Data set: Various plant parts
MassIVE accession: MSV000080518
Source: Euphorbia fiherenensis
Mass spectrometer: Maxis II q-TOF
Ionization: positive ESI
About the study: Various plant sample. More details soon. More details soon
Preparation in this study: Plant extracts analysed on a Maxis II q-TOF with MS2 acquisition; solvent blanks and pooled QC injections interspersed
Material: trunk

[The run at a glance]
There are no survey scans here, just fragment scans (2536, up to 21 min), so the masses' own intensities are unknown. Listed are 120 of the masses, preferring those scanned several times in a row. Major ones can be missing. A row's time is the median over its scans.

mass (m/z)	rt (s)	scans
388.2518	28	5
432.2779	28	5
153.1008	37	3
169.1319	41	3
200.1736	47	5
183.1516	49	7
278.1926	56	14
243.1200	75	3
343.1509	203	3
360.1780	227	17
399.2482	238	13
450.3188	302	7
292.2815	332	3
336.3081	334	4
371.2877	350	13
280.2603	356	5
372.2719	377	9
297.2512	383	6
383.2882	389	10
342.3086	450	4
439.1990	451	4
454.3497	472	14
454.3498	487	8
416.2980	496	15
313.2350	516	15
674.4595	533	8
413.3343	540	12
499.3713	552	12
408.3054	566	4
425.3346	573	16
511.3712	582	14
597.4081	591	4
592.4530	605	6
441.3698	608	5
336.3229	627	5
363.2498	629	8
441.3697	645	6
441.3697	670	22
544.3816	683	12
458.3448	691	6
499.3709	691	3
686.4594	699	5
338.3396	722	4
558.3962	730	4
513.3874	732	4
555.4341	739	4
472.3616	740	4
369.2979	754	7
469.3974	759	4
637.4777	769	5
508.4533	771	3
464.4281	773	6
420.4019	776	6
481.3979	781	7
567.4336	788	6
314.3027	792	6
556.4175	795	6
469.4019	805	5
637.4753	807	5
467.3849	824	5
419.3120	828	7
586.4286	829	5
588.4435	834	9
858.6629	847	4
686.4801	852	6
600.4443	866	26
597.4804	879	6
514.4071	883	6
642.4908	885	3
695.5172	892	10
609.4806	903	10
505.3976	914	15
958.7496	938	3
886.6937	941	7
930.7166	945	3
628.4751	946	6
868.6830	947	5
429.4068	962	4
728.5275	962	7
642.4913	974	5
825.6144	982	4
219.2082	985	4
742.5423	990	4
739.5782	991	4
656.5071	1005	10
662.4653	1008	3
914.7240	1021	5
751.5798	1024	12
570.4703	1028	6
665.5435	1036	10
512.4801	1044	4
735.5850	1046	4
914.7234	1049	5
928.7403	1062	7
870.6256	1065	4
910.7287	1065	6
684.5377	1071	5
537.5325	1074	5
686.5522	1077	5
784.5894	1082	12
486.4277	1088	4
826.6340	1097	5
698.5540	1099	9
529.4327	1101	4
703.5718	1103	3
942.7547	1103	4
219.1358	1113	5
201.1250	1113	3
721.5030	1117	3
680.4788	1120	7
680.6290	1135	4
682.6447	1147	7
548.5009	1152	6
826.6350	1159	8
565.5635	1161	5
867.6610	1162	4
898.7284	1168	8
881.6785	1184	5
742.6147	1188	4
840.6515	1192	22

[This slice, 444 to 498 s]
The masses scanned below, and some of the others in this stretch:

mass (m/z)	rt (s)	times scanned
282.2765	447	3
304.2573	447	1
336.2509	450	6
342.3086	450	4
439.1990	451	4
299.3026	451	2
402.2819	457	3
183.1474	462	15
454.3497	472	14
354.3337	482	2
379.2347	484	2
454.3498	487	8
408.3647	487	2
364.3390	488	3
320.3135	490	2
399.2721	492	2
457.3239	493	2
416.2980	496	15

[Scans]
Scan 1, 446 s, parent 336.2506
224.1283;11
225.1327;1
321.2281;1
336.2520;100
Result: The ion is C20H34NO3+. Estimated probability 0.98.

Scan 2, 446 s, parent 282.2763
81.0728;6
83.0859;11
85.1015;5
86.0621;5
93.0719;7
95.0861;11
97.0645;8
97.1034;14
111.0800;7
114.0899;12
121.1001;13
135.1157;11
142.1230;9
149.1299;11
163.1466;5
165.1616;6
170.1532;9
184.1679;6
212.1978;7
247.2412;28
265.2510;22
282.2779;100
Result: The ion is C18H36NO+. Estimated probability 1.00. Class: Fatty Acyls.

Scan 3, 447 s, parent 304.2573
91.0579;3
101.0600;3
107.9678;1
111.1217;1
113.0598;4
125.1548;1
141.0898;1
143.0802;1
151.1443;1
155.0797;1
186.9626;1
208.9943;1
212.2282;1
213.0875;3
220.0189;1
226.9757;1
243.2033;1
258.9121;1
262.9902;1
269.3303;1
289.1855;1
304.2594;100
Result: Ion formula probably C18H35NNaO+. This ion alone may not settle the call.

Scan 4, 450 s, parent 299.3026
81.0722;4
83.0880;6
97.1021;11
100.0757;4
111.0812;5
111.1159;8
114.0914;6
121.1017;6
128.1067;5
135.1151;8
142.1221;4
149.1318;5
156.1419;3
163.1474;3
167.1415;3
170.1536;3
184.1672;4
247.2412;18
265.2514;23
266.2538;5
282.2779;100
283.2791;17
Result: The ion is C18H39N2O+. Estimated probability 0.94.

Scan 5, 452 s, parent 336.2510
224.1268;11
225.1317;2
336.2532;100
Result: The ion is C20H34NO3+. Estimated probability 0.99.

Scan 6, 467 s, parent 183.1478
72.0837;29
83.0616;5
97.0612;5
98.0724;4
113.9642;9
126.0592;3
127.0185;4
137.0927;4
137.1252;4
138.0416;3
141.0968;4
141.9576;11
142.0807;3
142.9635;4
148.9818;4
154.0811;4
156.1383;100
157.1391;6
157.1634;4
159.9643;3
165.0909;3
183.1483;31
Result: Likely formula C10H18N2O ([M+H]+, ion C10H19N2O+). This scan alone may not settle the call. Estimated probability 0.92.
Possible structures (probability): N-(1-cyano-2-methylpropyl)-3-methylbutanamide, CC(C)CC(=O)NC(C#N)C(C)C as [M+H]+: 7% | Valrocemide, CCCC(CCC)C(=O)NCC(N)=O as [M+H-H2O]+: 4% | N-(1-cyano-2-methylpropyl)-2,2-dimethylpropanamide, CC(C)C(C#N)NC(=O)C(C)(C)C as [M+H]+: 3% | none of these: 86%

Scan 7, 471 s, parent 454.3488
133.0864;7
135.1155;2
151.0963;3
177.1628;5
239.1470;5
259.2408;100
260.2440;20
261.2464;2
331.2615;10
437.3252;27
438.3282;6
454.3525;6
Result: Losses from the precursor: NH3 to 437.3252. Assigned ions: 437.3252 C26H45O5+, 259.2408 C19H31+. Likely formula C26H44O5 ([M+NH4]+, ion C26H48NO5+). Estimated probability 0.82.
Possible structures for C26H44O5 [M+NH4]+ (probability): CC(C)C1=CC2CCC3C(C)(C(=O)OCCOCCOCCO)CCCC3(C)C2CC1 (in silico): 10% | none of these: 90%

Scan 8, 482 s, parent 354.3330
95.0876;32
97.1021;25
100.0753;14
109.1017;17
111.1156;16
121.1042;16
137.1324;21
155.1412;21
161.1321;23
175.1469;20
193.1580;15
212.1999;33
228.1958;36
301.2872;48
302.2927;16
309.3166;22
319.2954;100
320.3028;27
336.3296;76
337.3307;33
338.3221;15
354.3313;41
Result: Losses from the precursor: H2O + NH3 to 319.2954. The ion is C22H44NO2+. This scan alone may not settle the call. Estimated probability 0.98.

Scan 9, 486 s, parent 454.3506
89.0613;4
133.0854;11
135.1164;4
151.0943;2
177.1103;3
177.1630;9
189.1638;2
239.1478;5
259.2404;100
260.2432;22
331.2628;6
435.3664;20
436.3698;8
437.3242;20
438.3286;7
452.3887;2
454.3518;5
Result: Losses from the precursor: NH3 to 437.3242. Likely formula C26H44O5 ([M+NH4]+, ion C26H48NO5+). Estimated probability 0.82. Class: Prenol lipids.
Possible structures for C26H44O5 [M+NH4]+ (probability): CC(C)C1=CC2CCC3C(C)(C(=O)OCCOCCOCCO)CCCC3(C)C2CC1 (in silico): 10% | none of these: 90%

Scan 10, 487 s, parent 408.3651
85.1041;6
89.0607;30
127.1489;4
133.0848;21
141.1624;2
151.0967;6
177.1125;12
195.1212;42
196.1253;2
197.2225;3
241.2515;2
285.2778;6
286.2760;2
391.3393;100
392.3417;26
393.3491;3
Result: Losses from the precursor: NH3 to 391.3393. Fragment formulas: 391.3393 C22H47O5+, 195.1212 C8H19O5+, 151.0967 C6H15O4+. Tentatively 2-[2-[2-(2-tetradecoxyethoxy)ethoxy]ethoxy]ethanol, CCCCCCCCCCCCCCOCCOCCOCCOCCO or a related isomer (C22H46O5, [M+NH4]+). Estimated probability 0.62. Class: Organooxygen compounds.

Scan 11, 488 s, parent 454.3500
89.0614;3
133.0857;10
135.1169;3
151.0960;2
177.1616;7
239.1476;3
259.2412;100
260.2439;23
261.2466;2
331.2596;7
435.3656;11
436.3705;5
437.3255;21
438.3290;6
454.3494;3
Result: Losses from the precursor: NH3 to 437.3255. Likely formula C26H44O5 ([M+NH4]+, ion C26H48NO5+). Estimated probability 0.82. Class: Prenol lipids.
Possible structures for C26H44O5 [M+NH4]+ (probability): CC(C)C1=CC2CCC3C(C)(C(=O)OCCOCCOCCO)CCCC3(C)C2CC1 (in silico): 10% | none of these: 90%

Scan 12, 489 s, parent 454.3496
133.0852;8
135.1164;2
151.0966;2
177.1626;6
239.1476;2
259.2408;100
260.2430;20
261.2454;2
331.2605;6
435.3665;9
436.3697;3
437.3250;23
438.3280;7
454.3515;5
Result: Losses from the precursor: NH3 to 437.3250. Likely formula C26H44O5 ([M+NH4]+, ion C26H48NO5+). Estimated probability 0.82. Class: Prenol lipids.
Possible structures for C26H44O5 [M+NH4]+ (probability): CC(C)C1=CC2CCC3C(C)(C(=O)OCCOCCOCCO)CCCC3(C)C2CC1 (in silico): 10% | none of these: 90%

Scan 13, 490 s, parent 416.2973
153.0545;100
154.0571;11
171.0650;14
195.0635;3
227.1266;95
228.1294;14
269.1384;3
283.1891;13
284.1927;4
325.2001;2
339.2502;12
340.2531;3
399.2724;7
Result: Likely formula C22H38O6 ([M+NH4]+, ion C22H42NO6+). Estimated probability 0.81.

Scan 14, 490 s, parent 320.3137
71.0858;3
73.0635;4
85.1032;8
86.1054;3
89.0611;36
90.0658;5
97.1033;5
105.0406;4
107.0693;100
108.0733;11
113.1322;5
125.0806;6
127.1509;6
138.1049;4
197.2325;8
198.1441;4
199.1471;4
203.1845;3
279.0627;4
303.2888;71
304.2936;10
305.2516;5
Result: Losses from the precursor: NH3 to 303.2888. Assigned ions: 303.2888 C18H39O3+, 113.1322 C8H17+, 107.0693 C4H11O3+. Tentatively 2-(2-tetradecoxyethoxy)ethanol, CCCCCCCCCCCCCCOCCOCCO or a related isomer (C18H38O3, [M+NH4]+). Estimated probability 0.57.

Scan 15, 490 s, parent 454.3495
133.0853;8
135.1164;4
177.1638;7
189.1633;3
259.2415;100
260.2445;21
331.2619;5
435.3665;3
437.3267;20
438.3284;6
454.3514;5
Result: Assigned product ions: 437.3267 C26H45O5+, 259.2415 C19H31+. Likely formula C26H44O5 ([M+NH4]+, ion C26H48NO5+). Estimated probability 0.82. Class: Prenol lipids.
Possible structures for C26H44O5 [M+NH4]+ (probability): CC(C)C1=CC2CCC3C(C)(C(=O)OCCOCCOCCO)CCCC3(C)C2CC1 (in silico): 10% | none of these: 90%

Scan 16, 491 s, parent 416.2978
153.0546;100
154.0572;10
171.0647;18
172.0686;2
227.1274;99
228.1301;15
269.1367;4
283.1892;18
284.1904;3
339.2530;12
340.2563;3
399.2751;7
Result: Likely formula C22H38O6 ([M+NH4]+, ion C22H42NO6+). Estimated probability 0.81.

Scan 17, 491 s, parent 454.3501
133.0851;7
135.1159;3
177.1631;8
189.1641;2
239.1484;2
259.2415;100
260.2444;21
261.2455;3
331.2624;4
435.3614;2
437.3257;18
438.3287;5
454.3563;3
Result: Losses from the precursor: NH3 to 437.3257. Likely formula C26H44O5 ([M+NH4]+, ion C26H48NO5+). Estimated probability 0.82. Class: Prenol lipids.
Possible structures for C26H44O5 [M+NH4]+ (probability): CC(C)C1=CC2CCC3C(C)(C(=O)OCCOCCOCCO)CCCC3(C)C2CC1 (in silico): 10% | none of these: 90%

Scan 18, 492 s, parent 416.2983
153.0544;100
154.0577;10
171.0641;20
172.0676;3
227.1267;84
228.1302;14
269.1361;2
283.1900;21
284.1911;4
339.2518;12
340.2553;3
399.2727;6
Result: Likely formula C22H38O6 ([M+NH4]+, ion C22H42NO6+). Estimated probability 0.81.

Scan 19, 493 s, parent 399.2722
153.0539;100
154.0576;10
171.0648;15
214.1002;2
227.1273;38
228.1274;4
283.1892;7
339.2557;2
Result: Comes out with scan 13, and the two masses fit one molecule, C22H38O6, as [M+NH4]+ there and [M+H]+ here. The ion is then C22H39O6+.

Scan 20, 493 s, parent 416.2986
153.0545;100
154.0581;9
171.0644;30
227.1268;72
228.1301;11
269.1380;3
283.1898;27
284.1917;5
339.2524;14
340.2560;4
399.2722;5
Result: Peaks explained: 227.1268 C12H19O4+, 171.0644 C8H11O4+, 153.0545 C8H9O3+. Likely formula C22H38O6 ([M+NH4]+, ion C22H42NO6+). Estimated probability 0.81.

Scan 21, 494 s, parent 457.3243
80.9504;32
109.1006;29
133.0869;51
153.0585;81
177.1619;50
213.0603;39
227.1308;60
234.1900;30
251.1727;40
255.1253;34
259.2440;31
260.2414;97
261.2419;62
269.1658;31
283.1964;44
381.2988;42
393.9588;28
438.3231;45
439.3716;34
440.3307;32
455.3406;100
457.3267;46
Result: Ion formula probably C24H45N2O6+. This ion alone may not settle the call.

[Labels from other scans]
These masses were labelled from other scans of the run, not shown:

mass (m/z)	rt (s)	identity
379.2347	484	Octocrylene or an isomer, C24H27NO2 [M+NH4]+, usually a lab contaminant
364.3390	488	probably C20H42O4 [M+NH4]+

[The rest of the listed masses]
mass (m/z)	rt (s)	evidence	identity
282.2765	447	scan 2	C18H36NO+
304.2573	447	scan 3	tentatively C18H35NNaO+
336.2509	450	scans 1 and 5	C20H34NO3+
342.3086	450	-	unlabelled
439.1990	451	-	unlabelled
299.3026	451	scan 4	C18H39N2O+
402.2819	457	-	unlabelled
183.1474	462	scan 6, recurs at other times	probably C10H18N2O [M+H]+ (perhaps background, or a peak's tail)
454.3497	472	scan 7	probably C26H44O5 [M+NH4]+
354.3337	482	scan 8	probably C22H44NO2+
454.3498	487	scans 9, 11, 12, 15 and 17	probably C26H44O5 [M+NH4]+
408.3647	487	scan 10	tentatively 2-[2-[2-(2-tetradecoxyethoxy)ethoxy]ethoxy]ethanol or an isomer, C22H46O5 [M+NH4]+, usually a lab contaminant
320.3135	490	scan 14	tentatively 2-(2-tetradecoxyethoxy)ethanol or an isomer, C18H38O3 [M+NH4]+, usually a lab contaminant
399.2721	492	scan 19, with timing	probably [M+H]+ of the molecule that gives 416.2980 (C22H38O6)
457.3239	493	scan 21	tentatively C24H45N2O6+
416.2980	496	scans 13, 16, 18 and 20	probably C22H38O6 [M+NH4]+

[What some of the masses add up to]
- At 496 s, 2 masses probably come from one molecule, C22H38O6: 416.2980 [M+NH4]+ and 399.2721 [M+H]+.